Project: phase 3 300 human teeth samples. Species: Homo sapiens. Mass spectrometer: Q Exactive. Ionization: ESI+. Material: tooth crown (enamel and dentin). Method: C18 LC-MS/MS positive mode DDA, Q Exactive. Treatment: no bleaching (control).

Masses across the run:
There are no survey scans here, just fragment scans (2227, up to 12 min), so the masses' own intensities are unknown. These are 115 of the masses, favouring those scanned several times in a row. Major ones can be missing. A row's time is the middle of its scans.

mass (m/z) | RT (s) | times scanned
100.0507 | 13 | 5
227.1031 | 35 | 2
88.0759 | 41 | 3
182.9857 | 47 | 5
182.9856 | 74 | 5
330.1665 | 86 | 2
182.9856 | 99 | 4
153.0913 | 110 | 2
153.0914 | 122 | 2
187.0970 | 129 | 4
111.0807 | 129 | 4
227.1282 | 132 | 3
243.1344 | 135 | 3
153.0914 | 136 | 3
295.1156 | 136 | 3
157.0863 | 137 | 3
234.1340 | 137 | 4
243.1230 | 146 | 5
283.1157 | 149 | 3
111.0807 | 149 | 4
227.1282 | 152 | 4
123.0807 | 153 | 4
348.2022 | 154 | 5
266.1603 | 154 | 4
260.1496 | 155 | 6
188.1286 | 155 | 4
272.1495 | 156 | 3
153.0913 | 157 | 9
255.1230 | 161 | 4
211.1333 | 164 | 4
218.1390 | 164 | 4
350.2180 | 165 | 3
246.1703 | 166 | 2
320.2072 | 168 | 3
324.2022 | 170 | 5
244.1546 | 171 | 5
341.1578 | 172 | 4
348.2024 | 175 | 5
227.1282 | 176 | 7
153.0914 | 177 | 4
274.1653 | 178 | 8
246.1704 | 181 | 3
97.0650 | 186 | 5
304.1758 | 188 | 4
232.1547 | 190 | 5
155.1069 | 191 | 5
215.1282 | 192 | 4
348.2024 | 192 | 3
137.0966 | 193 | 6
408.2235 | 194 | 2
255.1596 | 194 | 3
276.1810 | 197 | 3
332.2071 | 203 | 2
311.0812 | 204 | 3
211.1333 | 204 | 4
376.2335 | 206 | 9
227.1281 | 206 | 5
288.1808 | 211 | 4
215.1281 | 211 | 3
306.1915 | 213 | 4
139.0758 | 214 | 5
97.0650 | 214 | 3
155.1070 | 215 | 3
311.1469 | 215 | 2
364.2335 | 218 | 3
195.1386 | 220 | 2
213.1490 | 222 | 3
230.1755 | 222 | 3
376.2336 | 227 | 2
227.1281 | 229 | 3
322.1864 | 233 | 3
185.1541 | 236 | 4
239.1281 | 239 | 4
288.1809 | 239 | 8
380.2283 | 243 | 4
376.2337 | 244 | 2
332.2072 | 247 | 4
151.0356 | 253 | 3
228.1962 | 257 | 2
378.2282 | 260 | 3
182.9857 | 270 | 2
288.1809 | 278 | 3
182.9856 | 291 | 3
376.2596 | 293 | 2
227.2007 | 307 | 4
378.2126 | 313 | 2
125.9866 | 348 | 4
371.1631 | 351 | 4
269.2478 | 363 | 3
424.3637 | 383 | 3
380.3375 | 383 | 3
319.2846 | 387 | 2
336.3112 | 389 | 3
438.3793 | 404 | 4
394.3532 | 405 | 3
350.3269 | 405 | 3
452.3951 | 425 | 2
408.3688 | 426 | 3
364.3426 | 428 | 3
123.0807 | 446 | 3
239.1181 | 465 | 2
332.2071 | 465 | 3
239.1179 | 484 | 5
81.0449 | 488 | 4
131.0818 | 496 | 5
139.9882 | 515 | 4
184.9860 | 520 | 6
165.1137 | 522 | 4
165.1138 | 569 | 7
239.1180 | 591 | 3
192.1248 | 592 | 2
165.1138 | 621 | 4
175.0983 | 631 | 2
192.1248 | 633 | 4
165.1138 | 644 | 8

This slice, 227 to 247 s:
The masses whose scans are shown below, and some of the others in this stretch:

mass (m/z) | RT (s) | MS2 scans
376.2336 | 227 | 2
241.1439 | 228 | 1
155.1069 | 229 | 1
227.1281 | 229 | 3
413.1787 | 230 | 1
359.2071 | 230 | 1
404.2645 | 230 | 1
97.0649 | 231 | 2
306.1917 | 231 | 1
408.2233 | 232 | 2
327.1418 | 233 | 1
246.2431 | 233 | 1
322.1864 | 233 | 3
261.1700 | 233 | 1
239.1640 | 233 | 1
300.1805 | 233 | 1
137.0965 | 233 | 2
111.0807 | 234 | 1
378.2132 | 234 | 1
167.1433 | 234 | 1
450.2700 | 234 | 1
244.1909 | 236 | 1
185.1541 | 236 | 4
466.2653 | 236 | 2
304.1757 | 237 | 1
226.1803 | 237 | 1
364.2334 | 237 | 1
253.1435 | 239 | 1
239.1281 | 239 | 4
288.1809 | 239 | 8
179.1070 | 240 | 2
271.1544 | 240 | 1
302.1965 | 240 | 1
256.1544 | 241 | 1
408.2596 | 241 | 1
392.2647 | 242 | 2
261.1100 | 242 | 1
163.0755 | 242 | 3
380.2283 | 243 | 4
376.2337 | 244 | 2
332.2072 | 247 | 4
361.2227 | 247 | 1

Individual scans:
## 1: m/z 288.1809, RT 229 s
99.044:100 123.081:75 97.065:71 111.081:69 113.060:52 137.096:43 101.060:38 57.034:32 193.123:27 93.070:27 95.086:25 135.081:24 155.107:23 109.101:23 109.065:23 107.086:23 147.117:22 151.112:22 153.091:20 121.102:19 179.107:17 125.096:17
Composition C14H26NO5+; not identified further.
Peaks:
- 57.034 C3H5O+
- 93.070 C7H9+ (loss of C7H17NO5)
- 95.086 C7H11+ (loss of C7H15NO5)
- 97.065 C6H9O+ (loss of C8H17NO4)
- 99.044 C5H7O2+ (loss of C9H19NO3)
- 101.060 C5H9O2+ (loss of C9H17NO3)
- 107.086 C8H11+ (loss of C6H15NO5)
- 109.065 C7H9O+ (loss of C7H17NO4)
- 109.101 C8H13+ (loss of C6H13NO5)
- 111.081 C7H11O+ (loss of C7H15NO4)
- 113.060 C6H9O2+ (loss of C8H17NO3)
- 121.102 C9H13+ (loss of C5H13NO5)
- 125.096 C8H13O+ (loss of C6H13NO4)
- 135.081 C9H11O+
- 137.096 C9H13O+ (loss of C5H13NO4)
- 147.117 C11H15+
- 151.112 C10H15O+ (loss of C4H11NO4)
- 153.091 C9H13O2+ (loss of C5H13NO3)
- 155.107 C9H15O2+ (loss of C5H11NO3)
- 179.107 C11H15O2+
- 193.123 C12H17O2+

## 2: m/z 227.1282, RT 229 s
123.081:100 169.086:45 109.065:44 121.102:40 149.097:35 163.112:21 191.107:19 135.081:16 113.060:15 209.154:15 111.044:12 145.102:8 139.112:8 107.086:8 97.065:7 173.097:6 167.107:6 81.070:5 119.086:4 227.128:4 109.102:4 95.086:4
Composition C12H19O4+; not identified further.
Peaks:
- 81.070 C6H9+ (loss of C6H10O4)
- 95.086 C7H11+ (loss of C5H8O4)
- 97.065 C6H9O+ (loss of C6H10O3)
- 107.086 C8H11+ (loss of C4H8O4)
- 109.065 C7H9O+ (loss of C5H10O3)
- 109.102 C8H13+ (loss of C4H6O4)
- 111.044 C6H7O2+ (loss of C6H12O2)
- 113.060 C6H9O2+ (loss of C6H10O2)
- 119.086 C9H11+ (loss of C3H8O4)
- 121.102 C9H13+ (loss of C3H6O4)
- 135.081 C9H11O+ (loss of C3H8O3)
- 139.112 C9H15O+ (loss of C3H4O3)
- 145.102 C11H13+
- 149.097 C10H13O+ (loss of C2H6O3)
- 163.112 C11H15O+ (loss of CH2O2 + H2O)
- 167.107 C10H15O2+ (loss of C2H4O2)
- 169.086 C9H13O3+ (loss of C3H6O)
- 173.097 C12H13O+ (loss of 3 H2O)
- 191.107 C12H15O2+ (loss of 2 H2O)
- 227.128 C12H19O4+ (precursor)

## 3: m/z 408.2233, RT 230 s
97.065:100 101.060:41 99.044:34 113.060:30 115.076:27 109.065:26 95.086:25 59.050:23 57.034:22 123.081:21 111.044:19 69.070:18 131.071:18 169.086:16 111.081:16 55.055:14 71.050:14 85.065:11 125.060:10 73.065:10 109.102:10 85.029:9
Likely formula C18H30O9 ([M+NH4]+, ion C18H34NO9+).
Peaks:
- 55.055 C4H7+
- 57.034 C3H5O+
- 59.050 C3H7O+
- 69.070 C5H9+
- 71.050 C4H7O+
- 73.065 C4H9O+
- 85.029 C4H5O2+
- 85.065 C5H9O+
- 95.086 C7H11+
- 97.065 C6H9O+
- 99.044 C5H7O2+
- 101.060 C5H9O2+
- 109.065 C7H9O+
- 109.102 C8H13+
- 111.044 C6H7O2+
- 111.081 C7H11O+
- 113.060 C6H9O2+
- 115.076 C6H11O2+
- 125.060 C7H9O2+
- 131.071 C6H11O3+
- 169.086 C9H13O3+

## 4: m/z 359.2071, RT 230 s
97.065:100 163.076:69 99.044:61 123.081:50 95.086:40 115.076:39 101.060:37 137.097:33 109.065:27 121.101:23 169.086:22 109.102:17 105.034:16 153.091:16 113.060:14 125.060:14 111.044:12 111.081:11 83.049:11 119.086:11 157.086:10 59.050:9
Composition C18H31O7+; not identified further.
Peaks:
- 59.050 C3H7O+
- 83.049 C5H7O+
- 95.086 C7H11+
- 97.065 C6H9O+
- 99.044 C5H7O2+
- 101.060 C5H9O2+
- 105.034 C7H5O+
- 109.065 C7H9O+
- 109.102 C8H13+
- 111.044 C6H7O2+
- 111.081 C7H11O+
- 113.060 C6H9O2+
- 115.076 C6H11O2+
- 119.086 C9H11+
- 121.101 C9H13+
- 125.060 C7H9O2+
- 137.097 C9H13O+
- 153.091 C9H13O2+
- 157.086 C8H13O3+
- 163.076 C10H11O2+
- 169.086 C9H13O3+ (loss of C9H18O4)

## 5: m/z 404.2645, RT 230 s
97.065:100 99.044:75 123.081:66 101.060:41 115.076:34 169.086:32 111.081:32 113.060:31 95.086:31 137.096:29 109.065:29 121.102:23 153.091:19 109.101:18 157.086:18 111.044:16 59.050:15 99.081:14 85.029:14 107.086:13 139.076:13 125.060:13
Likely formula C20H34O7 ([M+NH4]+, ion C20H38NO7+).
Peaks:
- 59.050 C3H7O+
- 85.029 C4H5O2+
- 95.086 C7H11+
- 97.065 C6H9O+
- 99.044 C5H7O2+
- 99.081 C6H11O+
- 101.060 C5H9O2+
- 107.086 C8H11+
- 109.065 C7H9O+
- 109.101 C8H13+
- 111.044 C6H7O2+
- 111.081 C7H11O+
- 113.060 C6H9O2+
- 115.076 C6H11O2+
- 121.102 C9H13+
- 125.060 C7H9O2+
- 137.096 C9H13O+
- 139.076 C8H11O2+
- 153.091 C9H13O2+
- 157.086 C8H13O3+
- 169.086 C9H13O3+

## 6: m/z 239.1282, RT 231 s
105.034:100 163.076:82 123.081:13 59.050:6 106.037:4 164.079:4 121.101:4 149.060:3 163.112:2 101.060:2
Likely formula C13H18O4 ([M+H]+, ion C13H19O4+).
Candidates for C13H18O4 [M+H]+, with the chance of each:
- 0.14 2-[2-(2-methoxyethoxy)ethoxy]-1-phenylethanone, COCCOCCOCC(=O)c1ccccc1
- 0.09 1-(2-hydroxypropoxy)propan-2-yl benzoate, CC(O)COCC(C)OC(=O)c1ccccc1
- 0.77 not listed
Peaks:
- 59.050 C3H7O+ (loss of C10H12O3)
- 105.034 C7H5O+ (loss of C6H14O3)
- 163.076 C10H11O2+ (loss of C3H8O2)

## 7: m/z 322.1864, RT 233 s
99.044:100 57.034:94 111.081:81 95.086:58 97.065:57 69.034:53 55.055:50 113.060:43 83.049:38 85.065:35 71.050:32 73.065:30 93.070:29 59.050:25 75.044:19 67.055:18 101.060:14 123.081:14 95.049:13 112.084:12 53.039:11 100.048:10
Likely formula C14H24O7 ([M+NH4]+, ion C14H28NO7+).
Candidates for C14H24O7 [M+NH4]+, with the chance of each:
- 0.07 OCC(COCC1CO1)(COCC1CO1)COCC1CO1
- 0.03 1,2,4-tris(oxiran-2-ylmethoxy)pentan-3-ol, CC(OCC1CO1)C(O)C(COCC1CO1)OCC1CO1
- 0.90 not listed
Peaks:
- 53.039 C4H5+
- 55.055 C4H7+
- 57.034 C3H5O+
- 59.050 C3H7O+
- 67.055 C5H7+
- 69.034 C4H5O+
- 71.050 C4H7O+
- 73.065 C4H9O+
- 75.044 C3H7O2+
- 83.049 C5H7O+
- 85.065 C5H9O+
- 93.070 C7H9+
- 95.049 C6H7O+
- 95.086 C7H11+
- 97.065 C6H9O+
- 99.044 C5H7O2+
- 101.060 C5H9O2+
- 111.081 C7H11O+
- 113.060 C6H9O2+

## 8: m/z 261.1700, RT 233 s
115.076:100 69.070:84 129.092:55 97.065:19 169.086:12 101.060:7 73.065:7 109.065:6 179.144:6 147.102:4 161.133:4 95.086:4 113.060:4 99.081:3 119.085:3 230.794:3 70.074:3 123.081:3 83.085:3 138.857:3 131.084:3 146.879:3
Likely formula C13H24O5 ([M+H]+, ion C13H25O5+).
Peaks:
- 69.070 C5H9+ (loss of C8H16O5)
- 73.065 C4H9O+ (loss of C9H16O4)
- 97.065 C6H9O+ (loss of C7H16O4)
- 101.060 C5H9O2+ (loss of C8H16O3)
- 109.065 C7H9O+
- 115.076 C6H11O2+ (loss of C7H14O3)
- 129.092 C7H13O2+ (loss of C6H12O3)
- 147.102 C7H15O3+ (loss of C6H10O2)
- 161.133 C12H17+
- 179.144 C12H19O+

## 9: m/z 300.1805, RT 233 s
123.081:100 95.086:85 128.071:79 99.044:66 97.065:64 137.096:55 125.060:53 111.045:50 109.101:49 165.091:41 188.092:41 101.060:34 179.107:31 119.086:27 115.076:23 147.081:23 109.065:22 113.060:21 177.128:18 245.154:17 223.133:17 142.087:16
Composition C15H26NO5+; not identified further.
Peaks:
- 95.086 C7H11+
- 97.065 C6H9O+
- 99.044 C5H7O2+
- 101.060 C5H9O2+ (loss of C10H17NO3)
- 109.065 C7H9O+ (loss of C8H17NO4)
- 109.101 C8H13+ (loss of C7H13NO5)
- 111.045 C6H7O2+ (loss of C9H19NO3)
- 113.060 C6H9O2+ (loss of C9H17NO3)
- 115.076 C6H11O2+ (loss of C9H15NO3)
- 119.086 C9H11+ (loss of C6H15NO5)
- 125.060 C7H9O2+ (loss of C8H17NO3)
- 137.096 C9H13O+ (loss of C6H13NO4)
- 147.081 C10H11O+
- 165.091 C10H13O2+ (loss of C5H13NO3)
- 177.128 C12H17O+ (loss of C3H9NO4)
- 179.107 C11H15O2+ (loss of C4H11NO3)
- 188.092 C8H14NO4+ (loss of C7H12O)
- 223.133 C13H19O3+ (loss of C2H7NO2)

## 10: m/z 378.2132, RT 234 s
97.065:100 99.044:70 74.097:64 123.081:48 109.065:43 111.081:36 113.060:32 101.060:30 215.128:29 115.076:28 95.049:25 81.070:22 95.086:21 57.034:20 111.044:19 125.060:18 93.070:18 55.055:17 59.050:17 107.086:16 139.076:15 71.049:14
Composition C17H32NO8+; not identified further.
Peaks:
- 55.055 C4H7+
- 57.034 C3H5O+
- 59.050 C3H7O+
- 71.049 C4H7O+
- 81.070 C6H9+
- 93.070 C7H9+
- 95.049 C6H7O+
- 95.086 C7H11+
- 97.065 C6H9O+
- 99.044 C5H7O2+
- 101.060 C5H9O2+
- 107.086 C8H11+
- 109.065 C7H9O+
- 111.044 C6H7O2+
- 111.081 C7H11O+
- 113.060 C6H9O2+
- 115.076 C6H11O2+
- 125.060 C7H9O2+
- 139.076 C8H11O2+
- 215.128 C11H19O4+ (loss of C6H13NO4)

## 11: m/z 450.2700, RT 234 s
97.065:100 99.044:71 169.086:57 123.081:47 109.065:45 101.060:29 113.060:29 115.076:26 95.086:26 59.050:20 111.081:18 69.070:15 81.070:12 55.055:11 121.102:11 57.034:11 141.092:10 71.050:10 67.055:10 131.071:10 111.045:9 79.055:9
Likely formula C21H36O9 ([M+NH4]+, ion C21H40NO9+).
Peaks:
- 55.055 C4H7+
- 57.034 C3H5O+
- 59.050 C3H7O+
- 67.055 C5H7+
- 69.070 C5H9+
- 71.050 C4H7O+
- 79.055 C6H7+
- 81.070 C6H9+
- 95.086 C7H11+
- 97.065 C6H9O+
- 99.044 C5H7O2+
- 101.060 C5H9O2+
- 109.065 C7H9O+
- 111.045 C6H7O2+
- 111.081 C7H11O+
- 113.060 C6H9O2+
- 115.076 C6H11O2+
- 121.102 C9H13+
- 131.071 C6H11O3+
- 141.092 C8H13O2+
- 169.086 C9H13O3+

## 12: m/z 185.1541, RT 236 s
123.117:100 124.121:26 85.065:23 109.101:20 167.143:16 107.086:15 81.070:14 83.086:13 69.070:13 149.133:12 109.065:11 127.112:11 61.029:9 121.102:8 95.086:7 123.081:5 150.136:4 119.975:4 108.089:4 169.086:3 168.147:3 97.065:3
Likely formula C11H20O2 ([M+H]+, ion C11H21O2+).
Peaks:
- 61.029 C2H5O2+ (loss of C9H16)
- 69.070 C5H9+ (loss of C6H12O2)
- 81.070 C6H9+ (loss of C5H12O2)
- 83.086 C6H11+ (loss of C5H10O2)
- 85.065 C5H9O+ (loss of C6H12O)
- 95.086 C7H11+ (loss of C4H10O2)
- 107.086 C8H11+
- 109.101 C8H13+ (loss of C3H8O2)
- 121.102 C9H13+
- 123.117 C9H15+ (loss of C2H6O2)
- 127.112 C8H15O+ (loss of C3H6O)
- 149.133 C11H17+ (loss of 2 H2O)
- 167.143 C11H19O+ (loss of H2O)

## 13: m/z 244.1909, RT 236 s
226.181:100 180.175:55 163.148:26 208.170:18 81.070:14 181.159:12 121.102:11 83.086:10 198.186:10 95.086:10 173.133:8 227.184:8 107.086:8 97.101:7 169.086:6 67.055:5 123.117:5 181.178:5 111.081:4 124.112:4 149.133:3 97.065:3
Likely formula C13H25NO3 ([M+H]+, ion C13H26NO3+). Likely class: Fatty Acyls.
Candidates for C13H25NO3 [M+H]+, with the chance of each:
- 0.21 13-amino-13-oxotridecanoic acid, NC(=O)CCCCCCCCCCCC(=O)O (in silico)
- 0.79 not listed
Peaks:
- 67.055 C5H7+ (loss of C8H19NO3)
- 81.070 C6H9+ (loss of C7H17NO3)
- 83.086 C6H11+ (loss of C7H15NO3)
- 95.086 C7H11+ (loss of C6H15NO3)
- 97.101 C7H13+ (loss of C6H13NO3)
- 107.086 C8H11+
- 111.081 C7H11O+ (loss of C6H15NO2)
- 121.102 C9H13+
- 123.117 C9H15+ (loss of C4H11NO3)
- 163.148 C12H19+
- 173.133 C13H17+
- 180.175 C12H22N+ (loss of CH2O2 + H2O)
- 181.159 C12H21O+ (loss of CH5NO2)
- 198.186 C12H24NO+ (loss of CH2O2)
- 208.170 C13H22NO+ (loss of 2 H2O)
- 226.181 C13H24NO2+ (loss of H2O)

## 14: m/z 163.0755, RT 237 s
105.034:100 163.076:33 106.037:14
Composition C10H11O2+; not identified further. May be an in-source fragment.
Peaks:
- 105.034 C7H5O+ (loss of C3H6O)
- 163.076 C10H11O2+ (precursor)

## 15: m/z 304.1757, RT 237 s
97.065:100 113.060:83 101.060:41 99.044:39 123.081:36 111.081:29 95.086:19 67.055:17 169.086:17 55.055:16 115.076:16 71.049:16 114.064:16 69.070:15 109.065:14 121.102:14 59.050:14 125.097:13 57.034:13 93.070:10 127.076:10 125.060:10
Composition C14H26NO6+; not identified further.
Peaks:
- 55.055 C4H7+
- 57.034 C3H5O+
- 59.050 C3H7O+
- 67.055 C5H7+
- 69.070 C5H9+
- 71.049 C4H7O+
- 93.070 C7H9+
- 95.086 C7H11+
- 97.065 C6H9O+
- 99.044 C5H7O2+
- 101.060 C5H9O2+
- 109.065 C7H9O+ (loss of C7H17NO5)
- 111.081 C7H11O+ (loss of C7H15NO5)
- 113.060 C6H9O2+ (loss of C8H17NO4)
- 115.076 C6H11O2+ (loss of C8H15NO4)
- 121.102 C9H13+ (loss of C5H13NO6)
- 125.060 C7H9O2+ (loss of C7H17NO4)
- 125.097 C8H13O+ (loss of C6H13NO5)
- 127.076 C7H11O2+ (loss of C7H15NO4)
- 169.086 C9H13O3+ (loss of C5H13NO3)

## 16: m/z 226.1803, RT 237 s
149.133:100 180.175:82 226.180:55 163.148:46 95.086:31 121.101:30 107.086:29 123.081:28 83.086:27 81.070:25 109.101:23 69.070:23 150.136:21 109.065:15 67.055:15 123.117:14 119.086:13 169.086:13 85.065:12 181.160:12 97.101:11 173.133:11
Comes out with scan 13, and the two masses fit one molecule, C13H25NO3, as [M+H]+ there and [M+H-H2O]+ here. So this ion is probably C13H24NO2+.
Peaks:
- 67.055 C5H7+ (loss of C8H17NO2)
- 69.070 C5H9+ (loss of C8H15NO2)
- 81.070 C6H9+ (loss of C7H15NO2)
- 83.086 C6H11+ (loss of C7H13NO2)
- 85.065 C5H9O+ (loss of C8H15NO)
- 95.086 C7H11+ (loss of C6H13NO2)
- 97.101 C7H13+ (loss of C6H11NO2)
- 107.086 C8H11+ (loss of C5H13NO2)
- 109.065 C7H9O+ (loss of C6H15NO)
- 109.101 C8H13+ (loss of C5H11NO2)
- 119.086 C9H11+
- 121.101 C9H13+ (loss of C4H11NO2)
- 123.117 C9H15+ (loss of C4H9NO2)
- 149.133 C11H17+ (loss of C2H7NO2)
- 163.148 C12H19+ (loss of CH5NO2)
- 173.133 C13H17+ (loss of 2 H2O + NH3)
- 180.175 C12H22N+ (loss of CH2O2)
- 181.160 C12H21O+ (loss of CH3NO)
- 226.180 C13H24NO2+ (precursor)

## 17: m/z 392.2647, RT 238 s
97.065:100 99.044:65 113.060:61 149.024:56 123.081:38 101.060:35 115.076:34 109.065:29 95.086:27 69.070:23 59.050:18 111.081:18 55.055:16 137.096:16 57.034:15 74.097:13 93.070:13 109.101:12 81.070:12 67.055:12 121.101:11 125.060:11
Likely formula C19H34O7 ([M+NH4]+, ion C19H38NO7+).
Peaks:
- 55.055 C4H7+
- 57.034 C3H5O+
- 59.050 C3H7O+
- 67.055 C5H7+
- 69.070 C5H9+
- 81.070 C6H9+
- 93.070 C7H9+
- 95.086 C7H11+
- 97.065 C6H9O+
- 99.044 C5H7O2+
- 101.060 C5H9O2+
- 109.065 C7H9O+
- 109.101 C8H13+
- 111.081 C7H11O+
- 113.060 C6H9O2+
- 115.076 C6H11O2+
- 121.101 C9H13+
- 125.060 C7H9O2+
- 137.096 C9H13O+
- 149.024 C8H5O3+

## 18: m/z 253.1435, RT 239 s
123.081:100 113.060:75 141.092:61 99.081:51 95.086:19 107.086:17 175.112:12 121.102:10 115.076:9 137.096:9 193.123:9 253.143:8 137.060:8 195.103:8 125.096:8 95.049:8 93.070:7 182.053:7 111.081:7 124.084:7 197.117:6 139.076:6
Composition C14H21O4+; not identified further.
Peaks:
- 93.070 C7H9+ (loss of C7H12O4)
- 95.049 C6H7O+ (loss of C8H14O3)
- 95.086 C7H11+ (loss of C7H10O4)
- 99.081 C6H11O+ (loss of C8H10O3)
- 107.086 C8H11+ (loss of C6H10O4)
- 111.081 C7H11O+ (loss of C7H10O3)
- 113.060 C6H9O2+ (loss of C8H12O2)
- 115.076 C6H11O2+ (loss of C8H10O2)
- 121.102 C9H13+ (loss of C5H8O4)
- 125.096 C8H13O+ (loss of C6H8O3)
- 137.060 C8H9O2+ (loss of C6H12O2)
- 137.096 C9H13O+ (loss of C5H8O3)
- 139.076 C8H11O2+ (loss of C6H10O2)
- 141.092 C8H13O2+ (loss of C6H8O2)
- 175.112 C12H15O+ (loss of C2H6O3)
- 193.123 C12H17O2+ (loss of C2H4O2)
- 195.103 C11H15O3+ (loss of C3H6O)
- 253.143 C14H21O4+ (precursor)

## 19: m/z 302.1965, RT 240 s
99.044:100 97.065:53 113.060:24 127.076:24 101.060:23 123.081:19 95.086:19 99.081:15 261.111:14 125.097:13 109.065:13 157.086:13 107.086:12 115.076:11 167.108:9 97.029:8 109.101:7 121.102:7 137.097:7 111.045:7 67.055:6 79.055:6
Likely formula C15H24O5 ([M+NH4]+, ion C15H28NO5+).
Peaks:
- 67.055 C5H7+
- 79.055 C6H7+
- 95.086 C7H11+
- 97.029 C5H5O2+
- 97.065 C6H9O+
- 99.044 C5H7O2+
- 99.081 C6H11O+
- 101.060 C5H9O2+
- 107.086 C8H11+ (loss of C7H17NO5)
- 109.065 C7H9O+ (loss of C8H19NO4)
- 109.101 C8H13+ (loss of C7H15NO5)
- 111.045 C6H7O2+ (loss of C9H21NO3)
- 113.060 C6H9O2+ (loss of C9H19NO3)
- 115.076 C6H11O2+ (loss of C9H17NO3)
- 121.102 C9H13+ (loss of C6H15NO5)
- 125.097 C8H13O+ (loss of C7H15NO4)
- 127.076 C7H11O2+ (loss of C8H17NO3)
- 137.097 C9H13O+ (loss of C6H15NO4)
- 157.086 C8H13O3+ (loss of C7H15NO2)
- 167.108 C10H15O2+ (loss of C5H13NO3)

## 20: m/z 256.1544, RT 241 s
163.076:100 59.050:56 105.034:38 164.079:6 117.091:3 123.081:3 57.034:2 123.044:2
Appears at about the same time as scan 6, and together they fit one molecule, C13H18O4, as [M+H]+ there and [M+NH4]+ here. That would make the ion C13H22NO4+.
Peaks:
- 59.050 C3H7O+ (loss of C10H15NO3)
- 105.034 C7H5O+
- 163.076 C10H11O2+

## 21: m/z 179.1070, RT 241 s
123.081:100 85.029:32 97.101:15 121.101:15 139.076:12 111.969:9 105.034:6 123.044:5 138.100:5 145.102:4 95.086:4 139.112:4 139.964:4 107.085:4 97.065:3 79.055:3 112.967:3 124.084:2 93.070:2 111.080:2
Composition C11H15O2+; not identified further.
Peaks:
- 85.029 C4H5O2+ (loss of C7H10)
- 97.101 C7H13+ (loss of C4H2O2)
- 105.034 C7H5O+ (loss of C4H10O)
- 121.101 C9H13+ (loss of C2H2O2)
- 123.044 C7H7O2+ (loss of C4H8)
- 139.076 C8H11O2+ (loss of C3H4)

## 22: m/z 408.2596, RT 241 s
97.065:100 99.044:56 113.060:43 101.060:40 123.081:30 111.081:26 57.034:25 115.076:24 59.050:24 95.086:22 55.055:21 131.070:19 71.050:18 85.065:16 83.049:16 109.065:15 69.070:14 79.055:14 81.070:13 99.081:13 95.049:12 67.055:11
Likely formula C19H34O8 ([M+NH4]+, ion C19H38NO8+).
Peaks:
- 55.055 C4H7+
- 57.034 C3H5O+
- 59.050 C3H7O+
- 67.055 C5H7+
- 69.070 C5H9+
- 71.050 C4H7O+
- 79.055 C6H7+
- 81.070 C6H9+
- 83.049 C5H7O+
- 85.065 C5H9O+
- 95.049 C6H7O+
- 95.086 C7H11+
- 97.065 C6H9O+
- 99.044 C5H7O2+
- 99.081 C6H11O+
- 101.060 C5H9O2+
- 109.065 C7H9O+
- 111.081 C7H11O+
- 113.060 C6H9O2+
- 115.076 C6H11O2+
- 131.070 C6H11O3+

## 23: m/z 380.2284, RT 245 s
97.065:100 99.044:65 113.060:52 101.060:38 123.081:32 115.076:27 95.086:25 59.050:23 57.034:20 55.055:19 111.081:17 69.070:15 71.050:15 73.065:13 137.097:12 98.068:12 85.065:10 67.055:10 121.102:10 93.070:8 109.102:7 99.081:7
Likely formula C17H30O8 ([M+NH4]+, ion C17H34NO8+).
Peaks:
- 55.055 C4H7+
- 57.034 C3H5O+
- 59.050 C3H7O+
- 67.055 C5H7+
- 69.070 C5H9+
- 71.050 C4H7O+
- 73.065 C4H9O+
- 85.065 C5H9O+
- 93.070 C7H9+
- 95.086 C7H11+
- 97.065 C6H9O+
- 99.044 C5H7O2+
- 99.081 C6H11O+
- 101.060 C5H9O2+
- 109.102 C8H13+
- 111.081 C7H11O+
- 113.060 C6H9O2+
- 115.076 C6H11O2+
- 121.102 C9H13+
- 137.097 C9H13O+

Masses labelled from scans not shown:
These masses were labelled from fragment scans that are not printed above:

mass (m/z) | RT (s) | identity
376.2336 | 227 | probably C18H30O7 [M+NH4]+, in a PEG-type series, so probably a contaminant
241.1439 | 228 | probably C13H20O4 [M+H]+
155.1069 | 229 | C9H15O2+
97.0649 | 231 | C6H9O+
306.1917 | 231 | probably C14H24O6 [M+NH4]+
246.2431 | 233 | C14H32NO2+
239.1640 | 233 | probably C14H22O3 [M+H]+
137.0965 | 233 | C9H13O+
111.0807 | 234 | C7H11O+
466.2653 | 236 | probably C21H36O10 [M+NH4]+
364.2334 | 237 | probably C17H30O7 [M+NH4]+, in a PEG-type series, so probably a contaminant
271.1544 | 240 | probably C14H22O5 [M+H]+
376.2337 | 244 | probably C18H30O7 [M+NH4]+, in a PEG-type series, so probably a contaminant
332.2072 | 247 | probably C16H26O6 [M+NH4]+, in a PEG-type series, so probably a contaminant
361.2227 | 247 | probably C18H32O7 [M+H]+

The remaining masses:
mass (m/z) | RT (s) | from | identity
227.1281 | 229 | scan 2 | C12H19O4+
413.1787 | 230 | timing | probably [M+Na]+ of the molecule that gives 408.2233 (C18H30O9)
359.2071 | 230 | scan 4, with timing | probably [M+H]+ of the molecule that gives 376.2336 (C18H30O7), in a PEG-type series, so probably a contaminant
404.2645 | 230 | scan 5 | probably C20H34O7 [M+NH4]+
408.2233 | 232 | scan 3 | probably C18H30O9 [M+NH4]+
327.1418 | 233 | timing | probably [M+Na]+ of the molecule that gives 322.1864 (C14H24O7)
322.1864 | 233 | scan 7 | probably C14H24O7 [M+NH4]+
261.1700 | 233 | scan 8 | probably C13H24O5 [M+H]+
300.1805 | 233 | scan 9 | C15H26NO5+
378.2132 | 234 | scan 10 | C17H32NO8+
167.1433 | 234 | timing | probably [M+H-H2O]+ of the molecule that gives 185.1541 (C11H20O2)
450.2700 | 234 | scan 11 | probably C21H36O9 [M+NH4]+
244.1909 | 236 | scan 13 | probably C13H25NO3 [M+H]+
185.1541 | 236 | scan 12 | probably C11H20O2 [M+H]+
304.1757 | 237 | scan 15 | C14H26NO6+
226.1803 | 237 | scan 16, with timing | probably [M+H-H2O]+ of the molecule that gives 244.1909 (C13H25NO3)
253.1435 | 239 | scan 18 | C14H21O4+
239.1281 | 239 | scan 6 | probably C13H18O4 [M+H]+
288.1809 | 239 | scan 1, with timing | probably [M+NH4]+ of the molecule that gives 271.1544 (C14H22O5)
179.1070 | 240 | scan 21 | C11H15O2+
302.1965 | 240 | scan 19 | probably C15H24O5 [M+NH4]+
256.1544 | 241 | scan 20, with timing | probably [M+NH4]+ of the molecule that gives 239.1281 (C13H18O4)
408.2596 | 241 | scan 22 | probably C19H34O8 [M+NH4]+, in a PEG-type series, so probably a contaminant
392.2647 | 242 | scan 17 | probably C19H34O7 [M+NH4]+
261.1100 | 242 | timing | probably [M+Na]+ of the molecule that gives 239.1281 (C13H18O4)
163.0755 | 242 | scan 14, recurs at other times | C10H11O2+ (perhaps background, or a peak's tail)
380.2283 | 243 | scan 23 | probably C17H30O8 [M+NH4]+

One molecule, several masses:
- At 227 s, 2 masses probably come from one molecule, C18H30O7, in a PEG-type series, so probably a contaminant: 376.2336 [M+NH4]+ and 359.2071 [M+H]+.
- At 232 s, 2 masses probably come from one molecule, C18H30O9: 408.2233 [M+NH4]+ and 413.1787 [M+Na]+.
- At 233 s, 2 masses probably come from one molecule, C14H24O7: 322.1864 [M+NH4]+ and 327.1418 [M+Na]+.
- At 236 s, 2 masses probably come from one molecule, C13H25NO3: 244.1909 [M+H]+ and 226.1803 [M+H-H2O]+.
- At 236 s, 2 masses probably come from one molecule, C11H20O2: 185.1541 [M+H]+ and 167.1433 [M+H-H2O]+.
- At 239 s, 3 masses probably come from one molecule, C13H18O4: 239.1281 [M+H]+, 261.1100 [M+Na]+ and 256.1544 [M+NH4]+.
- At 240 s, 2 masses probably come from one molecule, C14H22O5: 271.1544 [M+H]+ and 288.1809 [M+NH4]+.